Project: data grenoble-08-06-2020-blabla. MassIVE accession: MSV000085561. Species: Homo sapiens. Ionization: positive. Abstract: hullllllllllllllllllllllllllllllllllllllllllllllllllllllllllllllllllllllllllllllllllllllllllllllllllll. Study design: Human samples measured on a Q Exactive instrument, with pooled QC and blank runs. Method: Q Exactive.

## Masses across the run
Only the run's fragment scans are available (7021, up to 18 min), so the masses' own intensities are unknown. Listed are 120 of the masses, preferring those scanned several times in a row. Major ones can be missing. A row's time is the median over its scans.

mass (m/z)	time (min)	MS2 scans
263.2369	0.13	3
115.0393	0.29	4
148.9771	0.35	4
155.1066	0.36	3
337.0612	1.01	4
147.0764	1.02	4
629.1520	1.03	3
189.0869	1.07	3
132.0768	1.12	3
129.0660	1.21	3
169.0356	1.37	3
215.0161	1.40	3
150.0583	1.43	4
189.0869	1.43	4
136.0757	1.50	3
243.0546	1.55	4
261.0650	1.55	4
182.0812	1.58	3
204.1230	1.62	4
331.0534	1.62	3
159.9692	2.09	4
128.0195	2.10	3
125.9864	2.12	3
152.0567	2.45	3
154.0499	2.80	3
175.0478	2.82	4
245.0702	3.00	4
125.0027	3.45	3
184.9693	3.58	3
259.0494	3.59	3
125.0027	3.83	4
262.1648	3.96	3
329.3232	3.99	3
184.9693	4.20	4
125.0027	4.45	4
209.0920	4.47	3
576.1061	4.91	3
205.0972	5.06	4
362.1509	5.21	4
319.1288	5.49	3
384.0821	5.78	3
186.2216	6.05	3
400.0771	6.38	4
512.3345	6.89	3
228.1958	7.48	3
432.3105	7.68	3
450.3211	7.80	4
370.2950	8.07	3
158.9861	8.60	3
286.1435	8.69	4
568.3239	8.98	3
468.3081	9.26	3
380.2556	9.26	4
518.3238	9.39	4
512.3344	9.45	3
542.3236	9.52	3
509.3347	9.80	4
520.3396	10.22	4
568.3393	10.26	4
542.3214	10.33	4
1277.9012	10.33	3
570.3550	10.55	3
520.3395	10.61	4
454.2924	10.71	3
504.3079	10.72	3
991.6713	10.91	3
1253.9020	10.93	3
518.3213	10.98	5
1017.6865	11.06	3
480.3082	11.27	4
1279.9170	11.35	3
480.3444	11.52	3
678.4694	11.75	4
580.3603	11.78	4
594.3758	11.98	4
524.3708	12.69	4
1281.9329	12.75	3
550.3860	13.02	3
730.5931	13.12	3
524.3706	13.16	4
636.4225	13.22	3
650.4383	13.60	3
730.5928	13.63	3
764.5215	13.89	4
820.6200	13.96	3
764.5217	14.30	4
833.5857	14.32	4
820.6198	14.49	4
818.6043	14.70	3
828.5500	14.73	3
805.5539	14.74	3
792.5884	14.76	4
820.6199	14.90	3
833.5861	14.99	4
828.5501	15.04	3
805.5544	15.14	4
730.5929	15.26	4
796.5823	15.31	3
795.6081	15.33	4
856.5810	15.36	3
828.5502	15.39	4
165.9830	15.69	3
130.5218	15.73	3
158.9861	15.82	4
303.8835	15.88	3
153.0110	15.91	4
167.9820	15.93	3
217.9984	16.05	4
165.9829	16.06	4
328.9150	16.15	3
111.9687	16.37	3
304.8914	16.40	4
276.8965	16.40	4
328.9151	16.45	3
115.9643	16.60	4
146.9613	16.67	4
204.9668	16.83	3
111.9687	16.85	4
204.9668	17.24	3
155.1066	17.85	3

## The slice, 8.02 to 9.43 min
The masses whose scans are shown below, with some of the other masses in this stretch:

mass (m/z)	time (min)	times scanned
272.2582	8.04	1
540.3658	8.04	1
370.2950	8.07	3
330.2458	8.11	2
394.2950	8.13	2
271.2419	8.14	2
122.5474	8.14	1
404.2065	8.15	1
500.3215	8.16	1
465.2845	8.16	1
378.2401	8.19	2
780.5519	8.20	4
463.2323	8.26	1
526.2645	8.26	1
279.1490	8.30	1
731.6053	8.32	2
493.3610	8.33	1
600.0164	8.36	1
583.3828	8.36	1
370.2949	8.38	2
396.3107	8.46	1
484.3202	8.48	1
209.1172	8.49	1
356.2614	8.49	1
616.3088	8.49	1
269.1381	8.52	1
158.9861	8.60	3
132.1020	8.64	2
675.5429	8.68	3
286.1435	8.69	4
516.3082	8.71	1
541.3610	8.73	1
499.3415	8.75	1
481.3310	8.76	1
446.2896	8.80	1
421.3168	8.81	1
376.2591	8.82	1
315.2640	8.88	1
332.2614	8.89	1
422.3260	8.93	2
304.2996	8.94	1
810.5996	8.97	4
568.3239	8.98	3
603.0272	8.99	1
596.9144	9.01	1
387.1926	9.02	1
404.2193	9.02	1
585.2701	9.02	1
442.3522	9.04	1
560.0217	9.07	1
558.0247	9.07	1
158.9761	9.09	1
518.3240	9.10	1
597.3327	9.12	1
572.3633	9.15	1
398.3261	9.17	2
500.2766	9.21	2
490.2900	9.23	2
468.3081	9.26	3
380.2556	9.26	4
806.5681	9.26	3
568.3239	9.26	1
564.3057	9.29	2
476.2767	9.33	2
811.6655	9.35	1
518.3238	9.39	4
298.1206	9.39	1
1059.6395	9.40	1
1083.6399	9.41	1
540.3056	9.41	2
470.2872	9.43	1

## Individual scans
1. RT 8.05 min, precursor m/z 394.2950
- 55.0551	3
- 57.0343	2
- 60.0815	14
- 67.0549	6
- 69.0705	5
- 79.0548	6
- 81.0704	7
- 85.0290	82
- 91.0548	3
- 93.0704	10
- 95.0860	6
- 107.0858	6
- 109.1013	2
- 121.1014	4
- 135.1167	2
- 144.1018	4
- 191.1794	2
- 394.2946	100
Composition C23H40NO4+; not identified further. Estimated probability 1.00.
Annotated peaks: 394.2946 C23H40NO4+ precursor; 144.1018 C7H14NO2+; 121.1014 C9H13+; 107.0858 C8H11+; 95.0860 C7H11+; 93.0704 C7H9+; 85.0290 C4H5O2+; 81.0704 C6H9+; 79.0548 C6H7+; 69.0705 C5H9+; 67.0549 C5H7+; 60.0815 C3H10N+

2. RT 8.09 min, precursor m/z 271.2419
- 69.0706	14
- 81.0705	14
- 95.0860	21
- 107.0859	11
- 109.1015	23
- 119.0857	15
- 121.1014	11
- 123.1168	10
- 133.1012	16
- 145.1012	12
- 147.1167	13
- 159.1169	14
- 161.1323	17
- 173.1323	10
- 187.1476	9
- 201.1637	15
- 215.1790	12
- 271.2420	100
Composition C20H31+; not identified further. Estimated probability 1.00.
Annotated peaks: 271.2420 C20H31+ precursor; 201.1637 C15H21+; 173.1323 C13H17+; 161.1323 C12H17+; 159.1169 C12H15+; 147.1167 C11H15+; 145.1012 C11H13+; 133.1012 C10H13+; 123.1168 C9H15+; 121.1014 C9H13+; 119.0857 C9H11+; 109.1015 C8H13+; 107.0859 C8H11+; 95.0860 C7H11+; 81.0705 C6H9+; 69.0706 C5H9+

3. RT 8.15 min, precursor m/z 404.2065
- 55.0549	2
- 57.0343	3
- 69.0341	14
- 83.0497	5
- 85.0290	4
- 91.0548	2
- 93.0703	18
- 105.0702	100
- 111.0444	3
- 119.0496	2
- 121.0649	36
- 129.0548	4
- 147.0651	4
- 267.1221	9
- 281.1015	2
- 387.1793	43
Likely formula C22H26O6 ([M+NH4]+, ion C22H30NO6+). Estimated probability 0.98.
Candidates for C22H26O6 [M+NH4]+, with the chance of each: Cc1ccc(C2OC3COC(c4ccc(C)cc4)OC3C(C(O)CO)O2)cc1 47%; Cc1cccc(C2OC3COC(c4cccc(C)c4)OC3C(C(O)CO)O2)c1 6%; Cc1ccccc1C1OC2COC(c3ccccc3C)OC2C(C(O)CO)O1 5%; Cc1ccc(C2OCC(C3OC(c4ccc(C)cc4)OC3C(O)CO)O2)cc1 4%; not listed 38%
Annotated peaks: 129.0548 C6H9O3+; 121.0649 C8H9O+; 105.0702 C8H9+; 93.0703 C7H9+; 85.0290 C4H5O2+; 83.0497 C5H7O+; 69.0341 C4H5O+

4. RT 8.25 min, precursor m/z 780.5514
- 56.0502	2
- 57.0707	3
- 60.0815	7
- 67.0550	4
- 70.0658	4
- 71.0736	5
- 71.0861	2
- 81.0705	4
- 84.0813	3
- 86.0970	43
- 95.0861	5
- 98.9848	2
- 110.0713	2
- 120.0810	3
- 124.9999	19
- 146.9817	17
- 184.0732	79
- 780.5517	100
Composition C42H80NNaO8P+; not identified further. This ion alone may not settle the call. Estimated probability 0.96.
Annotated peaks: 780.5517 C42H80NNaO8P+ precursor; 146.9817 C2H5NaO4P+; 95.0861 C7H11+; 86.0970 C5H12N+; 81.0705 C6H9+; 70.0658 C4H8N+; 67.0550 C5H7+; 60.0815 C3H10N+; 57.0707 C4H9+

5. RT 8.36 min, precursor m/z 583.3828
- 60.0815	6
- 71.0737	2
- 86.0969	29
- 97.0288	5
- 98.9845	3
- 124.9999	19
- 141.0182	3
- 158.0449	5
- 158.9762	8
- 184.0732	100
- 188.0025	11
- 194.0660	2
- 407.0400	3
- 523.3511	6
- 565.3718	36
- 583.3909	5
Small ions: 97.0288 C5H5O2+, 86.0969 C5H12N+.

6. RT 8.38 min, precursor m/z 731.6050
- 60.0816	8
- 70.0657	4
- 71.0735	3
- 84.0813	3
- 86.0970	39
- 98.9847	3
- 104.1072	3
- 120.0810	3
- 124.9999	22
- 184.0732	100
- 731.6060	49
Level 3: SM 36:1;O2 | C41H83N2O6P | [M+H]+.
Annotated peaks: 731.6060 C41H84N2O6P+ precursor; 184.0732 C5H15NO4P+; 124.9999 C2H6O4P+; 86.0970 C5H12N+; 60.0816 C3H10N+

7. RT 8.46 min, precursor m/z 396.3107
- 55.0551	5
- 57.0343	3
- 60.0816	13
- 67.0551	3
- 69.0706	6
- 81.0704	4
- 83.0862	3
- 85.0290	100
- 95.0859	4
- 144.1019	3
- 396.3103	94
Composition C23H42NO4+; not identified further. Estimated probability 1.00.
Annotated peaks: 396.3103 C23H42NO4+ precursor; 85.0290 C4H5O2+; 69.0706 C5H9+; 60.0816 C3H10N+; 55.0551 C4H7+

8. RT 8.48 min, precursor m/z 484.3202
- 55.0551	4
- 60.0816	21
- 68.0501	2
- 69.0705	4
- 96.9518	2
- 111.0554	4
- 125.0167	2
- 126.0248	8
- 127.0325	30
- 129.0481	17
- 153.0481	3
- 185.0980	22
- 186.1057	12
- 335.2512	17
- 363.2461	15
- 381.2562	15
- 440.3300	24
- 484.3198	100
Small ions: 111.0554 C5H7N2O+, 69.0705 C5H9+, 68.0501 C4H6N+.

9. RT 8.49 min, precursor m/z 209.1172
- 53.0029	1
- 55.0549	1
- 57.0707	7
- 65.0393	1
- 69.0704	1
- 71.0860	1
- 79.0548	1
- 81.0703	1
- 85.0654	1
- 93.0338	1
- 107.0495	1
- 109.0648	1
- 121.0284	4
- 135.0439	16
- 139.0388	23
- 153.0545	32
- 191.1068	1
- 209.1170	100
Composition C12H17O3+; not identified further. Estimated probability 1.00.
Candidates for C12H16O3 [M+H]+, with the chance of each: 1-(2,4-dihydroxyphenyl)-3-methylpentan-1-one, CCC(C)CC(=O)c1ccc(O)cc1O 21%; 1-(2,4-dihydroxyphenyl)-3,3-dimethylbutan-1-one, CC(C)(C)CC(=O)c1ccc(O)cc1O 3%; not listed 76%
Annotated peaks: 209.1170 C12H17O3+ precursor; 153.0545 C8H9O3+; 139.0388 C7H7O3+; 135.0439 C8H7O2+; 121.0284 C7H5O2+; 57.0707 C4H9+

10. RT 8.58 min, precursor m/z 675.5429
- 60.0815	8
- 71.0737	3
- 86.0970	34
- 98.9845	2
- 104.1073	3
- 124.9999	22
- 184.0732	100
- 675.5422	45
[M+H]+ of SM 32:1;O2, C37H75N2O6P (rule-based lipid annotation).
Annotated peaks: 675.5422 C37H76N2O6P+ precursor; 184.0732 C5H15NO4P+; 124.9999 C2H6O4P+; 86.0970 C5H12N+; 60.0815 C3H10N+

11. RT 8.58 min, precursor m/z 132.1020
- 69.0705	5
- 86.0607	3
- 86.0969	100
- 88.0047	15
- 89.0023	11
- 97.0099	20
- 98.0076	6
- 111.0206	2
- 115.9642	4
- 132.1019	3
Likely formula C6H13NO2 ([M+H]+, ion C6H14NO2+). Estimated probability 1.00.
Candidates for C6H13NO2 [M+H]+, with the chance of each: Leucine, CC(C)CC(N)C(=O)O 13%; Isoleucine, CCC(C)C(N)C(=O)O 6%; Norleucine, CCCCC(N)C(=O)O 4%; not listed 77%
Annotated peaks: 132.1019 C6H14NO2+ precursor; 86.0969 C5H12N+; 69.0705 C5H9+

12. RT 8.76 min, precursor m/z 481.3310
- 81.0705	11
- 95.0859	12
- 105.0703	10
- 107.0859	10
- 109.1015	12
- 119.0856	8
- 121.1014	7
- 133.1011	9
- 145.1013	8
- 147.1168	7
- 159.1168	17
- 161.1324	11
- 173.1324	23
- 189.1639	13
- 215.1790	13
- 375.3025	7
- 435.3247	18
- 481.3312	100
Small ions: 147.1168 C11H15+, 145.1013 C11H13+, 121.1014 C9H13+, 119.0856 C9H11+, 109.1015 C8H13+, 107.0859 C8H11+, 105.0703 C8H9+, 95.0859 C7H11+, 81.0705 C6H9+.

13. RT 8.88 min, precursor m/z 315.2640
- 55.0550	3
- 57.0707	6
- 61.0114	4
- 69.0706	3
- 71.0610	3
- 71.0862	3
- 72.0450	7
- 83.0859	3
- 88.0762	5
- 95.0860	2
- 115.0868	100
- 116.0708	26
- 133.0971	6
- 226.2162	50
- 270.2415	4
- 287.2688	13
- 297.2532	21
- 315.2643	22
Likely formula C17H34N2O3 ([M+H]+, ion C17H35N2O3+). Estimated probability 0.89.
Annotated peaks: 315.2643 C17H35N2O3+ precursor; 133.0971 C5H13N2O2+; 116.0708 C5H10NO2+; 115.0868 C5H11N2O+; 88.0762 C4H10NO+; 72.0450 C3H6NO+; 57.0707 C4H9+

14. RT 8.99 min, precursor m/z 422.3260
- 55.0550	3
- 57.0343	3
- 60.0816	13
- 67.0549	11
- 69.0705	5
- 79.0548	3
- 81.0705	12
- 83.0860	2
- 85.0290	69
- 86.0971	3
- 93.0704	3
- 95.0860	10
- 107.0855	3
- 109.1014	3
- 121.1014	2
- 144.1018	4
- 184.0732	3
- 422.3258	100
Composition C25H44NO4+; not identified further. Estimated probability 1.00.
Annotated peaks: 422.3258 C25H44NO4+ precursor; 144.1018 C7H14NO2+; 109.1014 C8H13+; 95.0860 C7H11+; 93.0704 C7H9+; 85.0290 C4H5O2+; 81.0705 C6H9+; 79.0548 C6H7+; 69.0705 C5H9+; 67.0549 C5H7+; 60.0816 C3H10N+; 57.0343 C3H5O+; 55.0550 C4H7+

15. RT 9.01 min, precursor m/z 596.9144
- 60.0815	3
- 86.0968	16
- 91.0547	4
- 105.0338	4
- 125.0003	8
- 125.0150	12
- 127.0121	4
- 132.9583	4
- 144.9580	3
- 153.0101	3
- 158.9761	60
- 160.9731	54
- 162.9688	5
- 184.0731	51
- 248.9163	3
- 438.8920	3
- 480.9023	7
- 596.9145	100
Small ions: 91.0547 C7H7+, 86.0968 C5H12N+, 60.0815 C3H10N+.

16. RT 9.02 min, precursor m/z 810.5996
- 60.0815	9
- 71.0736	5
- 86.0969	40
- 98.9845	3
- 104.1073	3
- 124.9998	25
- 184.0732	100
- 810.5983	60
PC 38:4, C46H84NO8P, [M+H]+; phosphatidylcholine by its class-specific fragments.
Annotated peaks: 810.5983 C46H85NO8P+ precursor; 184.0732 C5H15NO4P+; 124.9998 C2H6O4P+; 86.0969 C5H12N+; 60.0815 C3H10N+

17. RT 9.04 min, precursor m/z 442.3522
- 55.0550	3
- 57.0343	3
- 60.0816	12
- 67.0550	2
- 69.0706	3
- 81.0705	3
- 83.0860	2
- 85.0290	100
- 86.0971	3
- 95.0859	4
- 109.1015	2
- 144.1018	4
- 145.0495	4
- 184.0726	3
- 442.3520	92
Level 3: CAR 18:1;O | C25H47NO5 | [M+H]+.
Annotated peaks: 442.3520 C25H48NO5+ precursor; 145.0495 C6H9O4+; 95.0859 C7H11+; 85.0290 C4H5O2+; 60.0816 C3H10N+

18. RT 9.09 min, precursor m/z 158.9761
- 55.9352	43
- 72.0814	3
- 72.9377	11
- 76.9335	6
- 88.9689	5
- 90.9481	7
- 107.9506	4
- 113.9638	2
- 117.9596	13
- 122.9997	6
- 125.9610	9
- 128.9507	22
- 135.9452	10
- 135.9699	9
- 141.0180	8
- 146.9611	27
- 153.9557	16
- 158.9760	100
Likely inorganic or metal-containing ion. Estimated probability 0.80.

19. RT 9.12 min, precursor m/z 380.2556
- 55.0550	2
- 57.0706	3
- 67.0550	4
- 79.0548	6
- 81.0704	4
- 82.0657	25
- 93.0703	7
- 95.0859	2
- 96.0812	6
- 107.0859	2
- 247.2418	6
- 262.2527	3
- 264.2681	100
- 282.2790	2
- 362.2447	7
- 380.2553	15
[M+H]+ of SPBP 18:1;O2, C18H38NO5P; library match, given at the level the spectrum supports. The places of the oxygens and of any double bond are not determined.
Annotated peaks: 380.2553 C18H39NO5P+ precursor; 107.0859 C8H11+; 96.0812 C6H10N+; 95.0859 C7H11+; 93.0703 C7H9+; 82.0657 C5H8N+; 81.0704 C6H9+; 79.0548 C6H7+

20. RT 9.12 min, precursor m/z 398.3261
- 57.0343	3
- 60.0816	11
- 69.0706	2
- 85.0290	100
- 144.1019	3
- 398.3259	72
acylcarnitine; CAR 16:1; C23H43NO4; [M+H]+.
Annotated peaks: 398.3259 C23H44NO4+ precursor; 85.0290 C4H5O2+; 60.0816 C3H10N+

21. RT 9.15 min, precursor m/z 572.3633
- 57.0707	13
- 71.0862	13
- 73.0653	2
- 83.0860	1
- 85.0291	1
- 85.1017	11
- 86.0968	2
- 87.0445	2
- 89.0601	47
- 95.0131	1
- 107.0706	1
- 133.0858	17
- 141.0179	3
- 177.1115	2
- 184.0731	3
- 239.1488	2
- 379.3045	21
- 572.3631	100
Ion formula probably C26H54NO12+. Estimated probability 0.52.
Annotated peaks: 572.3631 C26H54NO12+ precursor; 141.0179 C6H5O4+; 133.0858 C6H13O3+; 89.0601 C4H9O2+; 85.1017 C6H13+; 73.0653 C4H9O+; 71.0862 C5H11+; 57.0707 C4H9+

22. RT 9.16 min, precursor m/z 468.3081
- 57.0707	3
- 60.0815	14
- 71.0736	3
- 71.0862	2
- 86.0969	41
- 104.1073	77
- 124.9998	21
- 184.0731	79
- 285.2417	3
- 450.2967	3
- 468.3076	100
Level 3: LPC 14:0 | C22H46NO7P | [M+H]+.
Annotated peaks: 468.3076 C22H47NO7P+ precursor; 184.0731 C5H15NO4P+; 124.9998 C2H6O4P+; 104.1073 C5H14NO+; 86.0969 C5H12N+; 60.0815 C3H10N+

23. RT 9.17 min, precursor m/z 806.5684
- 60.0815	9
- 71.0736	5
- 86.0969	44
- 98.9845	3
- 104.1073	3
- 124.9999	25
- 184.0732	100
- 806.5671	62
Level 3: PC 38:6 | C46H80NO8P | [M+H]+.
Annotated peaks: 806.5671 C46H81NO8P+ precursor; 184.0732 C5H15NO4P+; 124.9999 C2H6O4P+; 86.0969 C5H12N+; 60.0815 C3H10N+

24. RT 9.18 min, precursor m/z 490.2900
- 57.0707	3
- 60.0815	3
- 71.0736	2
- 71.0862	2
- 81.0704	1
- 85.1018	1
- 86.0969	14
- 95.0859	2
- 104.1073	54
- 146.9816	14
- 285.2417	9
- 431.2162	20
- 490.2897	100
Appears at about the same time as scan 22, and together they fit one molecule, C22H46NO7P, as [M+H]+ there and [M+Na]+ here. LPC 14:0, C22H46NO7P, [M+Na]+ (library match).
Annotated peaks: 490.2897 C22H46NNaO7P+ precursor; 146.9816 C2H5NaO4P+; 104.1073 C5H14NO+; 86.0969 C5H12N+

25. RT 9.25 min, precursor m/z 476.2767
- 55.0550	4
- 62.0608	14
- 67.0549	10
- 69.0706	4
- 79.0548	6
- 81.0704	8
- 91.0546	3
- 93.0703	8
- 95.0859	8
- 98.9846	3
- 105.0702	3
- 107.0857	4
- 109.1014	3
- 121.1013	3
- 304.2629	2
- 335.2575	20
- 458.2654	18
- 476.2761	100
Level 3: LPE 18:3 | C23H42NO7P | [M+H]+.
Annotated peaks: 476.2761 C23H43NO7P+ precursor; 121.1013 C9H13+; 109.1014 C8H13+; 107.0857 C8H11+; 105.0702 C8H9+; 98.9846 H4O4P+; 95.0859 C7H11+; 93.0703 C7H9+; 91.0546 C7H7+; 81.0704 C6H9+; 79.0548 C6H7+; 69.0706 C5H9+; 67.0549 C5H7+; 62.0608 C2H8NO+; 55.0550 C4H7+

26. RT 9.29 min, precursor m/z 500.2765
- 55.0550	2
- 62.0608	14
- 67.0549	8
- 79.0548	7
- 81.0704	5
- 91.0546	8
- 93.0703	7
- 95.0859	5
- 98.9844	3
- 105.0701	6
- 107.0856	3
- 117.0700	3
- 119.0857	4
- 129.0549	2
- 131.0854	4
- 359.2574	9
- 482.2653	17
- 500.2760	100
lysophosphatidylethanolamine; LPE 20:5; C25H42NO7P; [M+H]+.
Annotated peaks: 500.2760 C25H43NO7P+ precursor; 131.0854 C10H11+; 129.0549 C6H9O3+; 119.0857 C9H11+; 117.0700 C9H9+; 107.0856 C8H11+; 105.0701 C8H9+; 98.9844 H4O4P+; 95.0859 C7H11+; 93.0703 C7H9+; 91.0546 C7H7+; 81.0704 C6H9+; 79.0548 C6H7+; 67.0549 C5H7+; 62.0608 C2H8NO+; 55.0550 C4H7+

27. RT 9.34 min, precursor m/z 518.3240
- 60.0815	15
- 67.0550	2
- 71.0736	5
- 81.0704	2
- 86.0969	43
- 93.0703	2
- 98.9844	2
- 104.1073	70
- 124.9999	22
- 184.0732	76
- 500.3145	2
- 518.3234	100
LPC 18:3, C26H48NO7P, [M+H]+; lysophosphatidylcholine by its class-specific fragments.
Annotated peaks: 518.3234 C26H49NO7P+ precursor; 184.0732 C5H15NO4P+; 124.9999 C2H6O4P+; 104.1073 C5H14NO+; 86.0969 C5H12N+; 60.0815 C3H10N+

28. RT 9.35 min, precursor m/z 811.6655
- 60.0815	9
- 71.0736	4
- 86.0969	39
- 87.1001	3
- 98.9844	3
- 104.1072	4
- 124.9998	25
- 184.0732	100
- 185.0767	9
Fragments are those of a sphingomyelin. Mass fits SM 42:3;O2, C47H91N2O6P, as [M+H]+.
Annotated peaks: 184.0732 C5H15NO4P+; 124.9998 C2H6O4P+; 86.0969 C5H12N+; 60.0815 C3H10N+

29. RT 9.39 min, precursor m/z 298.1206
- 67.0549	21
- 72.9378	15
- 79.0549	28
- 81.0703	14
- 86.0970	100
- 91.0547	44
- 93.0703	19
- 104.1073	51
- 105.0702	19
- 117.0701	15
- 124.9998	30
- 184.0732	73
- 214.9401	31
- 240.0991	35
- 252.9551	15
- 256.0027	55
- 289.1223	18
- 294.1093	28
Small ions: 117.0701 C9H9+, 105.0702 C8H9+, 104.1073 C5H14NO+, 93.0703 C7H9+, 91.0547 C7H7+, 86.0970 C5H12N+, 81.0703 C6H9+, 79.0549 C6H7+, 67.0549 C5H7+. Often a marker: 104.1073 (choline), 91.0547 (benzyl or tropylium); isomers are possible.

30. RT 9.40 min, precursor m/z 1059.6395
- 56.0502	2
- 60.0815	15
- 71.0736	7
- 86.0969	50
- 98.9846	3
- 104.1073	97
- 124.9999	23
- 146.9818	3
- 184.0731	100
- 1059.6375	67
Small ions: 104.1073 C5H14NO+, 86.0969 C5H12N+. Often a marker: 104.1073 (choline); isomers are possible.

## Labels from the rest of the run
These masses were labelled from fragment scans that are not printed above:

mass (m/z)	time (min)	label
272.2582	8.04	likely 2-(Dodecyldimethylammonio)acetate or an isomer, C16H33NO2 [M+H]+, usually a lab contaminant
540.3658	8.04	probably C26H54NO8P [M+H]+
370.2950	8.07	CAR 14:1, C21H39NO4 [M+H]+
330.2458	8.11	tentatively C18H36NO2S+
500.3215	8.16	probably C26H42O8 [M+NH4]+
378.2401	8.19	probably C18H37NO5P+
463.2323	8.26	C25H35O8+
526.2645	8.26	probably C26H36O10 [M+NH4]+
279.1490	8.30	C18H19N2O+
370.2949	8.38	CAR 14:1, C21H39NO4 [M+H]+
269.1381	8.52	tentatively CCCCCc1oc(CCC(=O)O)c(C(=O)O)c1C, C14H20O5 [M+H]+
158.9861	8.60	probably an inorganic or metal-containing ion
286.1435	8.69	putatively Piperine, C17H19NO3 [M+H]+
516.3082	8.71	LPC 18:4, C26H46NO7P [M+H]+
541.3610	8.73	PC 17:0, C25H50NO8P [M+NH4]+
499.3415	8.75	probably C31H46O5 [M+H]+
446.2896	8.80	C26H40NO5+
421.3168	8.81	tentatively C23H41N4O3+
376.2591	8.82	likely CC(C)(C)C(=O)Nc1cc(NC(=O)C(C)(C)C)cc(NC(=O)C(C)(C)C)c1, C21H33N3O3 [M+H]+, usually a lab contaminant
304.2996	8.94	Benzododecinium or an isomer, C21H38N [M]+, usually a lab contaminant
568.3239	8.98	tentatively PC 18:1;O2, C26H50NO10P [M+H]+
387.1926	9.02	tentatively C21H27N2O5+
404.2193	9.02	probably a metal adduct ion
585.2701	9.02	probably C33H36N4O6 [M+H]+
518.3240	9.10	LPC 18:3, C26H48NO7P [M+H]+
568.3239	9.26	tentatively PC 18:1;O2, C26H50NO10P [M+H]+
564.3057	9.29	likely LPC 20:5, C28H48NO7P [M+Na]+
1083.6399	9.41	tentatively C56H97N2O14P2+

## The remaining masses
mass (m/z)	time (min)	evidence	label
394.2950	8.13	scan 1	C23H40NO4+
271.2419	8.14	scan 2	C20H31+
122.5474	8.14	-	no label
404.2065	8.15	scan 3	probably C22H26O6 [M+NH4]+
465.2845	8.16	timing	probably [M+H-H2O]+ of the molecule that gives 500.3215 (C26H42O8)
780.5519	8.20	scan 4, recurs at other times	probably C42H80NNaO8P+ (perhaps background, or a peak's tail)
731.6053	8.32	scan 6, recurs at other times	SM 36:1;O2, C41H83N2O6P [M+H]+ (perhaps background, or a peak's tail)
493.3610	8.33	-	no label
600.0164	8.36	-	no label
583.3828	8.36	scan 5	no label
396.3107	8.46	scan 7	C23H42NO4+
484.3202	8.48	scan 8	no label
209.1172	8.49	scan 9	C12H17O3+
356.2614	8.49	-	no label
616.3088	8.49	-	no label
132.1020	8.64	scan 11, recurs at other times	probably C6H13NO2 [M+H]+ (perhaps background, or a peak's tail)
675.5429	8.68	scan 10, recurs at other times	SM 32:1;O2, C37H75N2O6P [M+H]+ (perhaps background, or a peak's tail)
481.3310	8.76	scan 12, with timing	probably [M+H-H2O]+ of the molecule that gives 499.3415 (C31H46O5)
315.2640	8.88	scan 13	probably C17H34N2O3 [M+H]+
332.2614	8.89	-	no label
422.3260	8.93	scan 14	C25H44NO4+
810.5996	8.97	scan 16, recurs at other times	PC 38:4, C46H84NO8P [M+H]+ (perhaps background, or a peak's tail)
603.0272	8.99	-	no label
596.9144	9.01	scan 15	no label
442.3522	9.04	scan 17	CAR 18:1;O, C25H47NO5 [M+H]+
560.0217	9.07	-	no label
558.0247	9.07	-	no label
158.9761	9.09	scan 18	probably an inorganic or metal-containing ion
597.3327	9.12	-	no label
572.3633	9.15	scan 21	tentatively C26H54NO12+
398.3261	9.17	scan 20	CAR 16:1, C23H43NO4 [M+H]+
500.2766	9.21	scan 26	LPE 20:5, C25H42NO7P [M+H]+
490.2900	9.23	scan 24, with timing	probably [M+Na]+ of the molecule that gives 468.3081 (LPC 14:0)
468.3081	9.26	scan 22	LPC 14:0, C22H46NO7P [M+H]+
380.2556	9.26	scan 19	putatively SPBP 18:1;O2, C18H38NO5P [M+H]+
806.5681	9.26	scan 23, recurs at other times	PC 38:6, C46H80NO8P [M+H]+ (perhaps background, or a peak's tail)
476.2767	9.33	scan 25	LPE 18:3, C23H42NO7P [M+H]+
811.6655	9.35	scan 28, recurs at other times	SM 42:3;O2, C47H91N2O6P [M+H]+ (perhaps background, or a peak's tail)
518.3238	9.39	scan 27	LPC 18:3, C26H48NO7P [M+H]+
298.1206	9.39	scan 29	no label
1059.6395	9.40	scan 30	no label
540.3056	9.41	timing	probably [M+Na]+ of the molecule that gives 518.3238 (LPC 18:3)
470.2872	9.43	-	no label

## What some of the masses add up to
- At 8.16 min, 2 masses probably come from one molecule, C26H42O8: 500.3215 [M+NH4]+ and 465.2845 [M+H-H2O]+.
- At 8.75 min, 2 masses probably come from one molecule, C31H46O5: 499.3415 [M+H]+ and 481.3310 [M+H-H2O]+.
- At 9.26 min, 2 masses probably come from one molecule, LPC 14:0 (C22H46NO7P): 468.3081 [M+H]+ and 490.2900 [M+Na]+.
- At 9.39 min, 2 masses probably come from one molecule, LPC 18:3 (C26H48NO7P): 518.3238 [M+H]+ and 540.3056 [M+Na]+.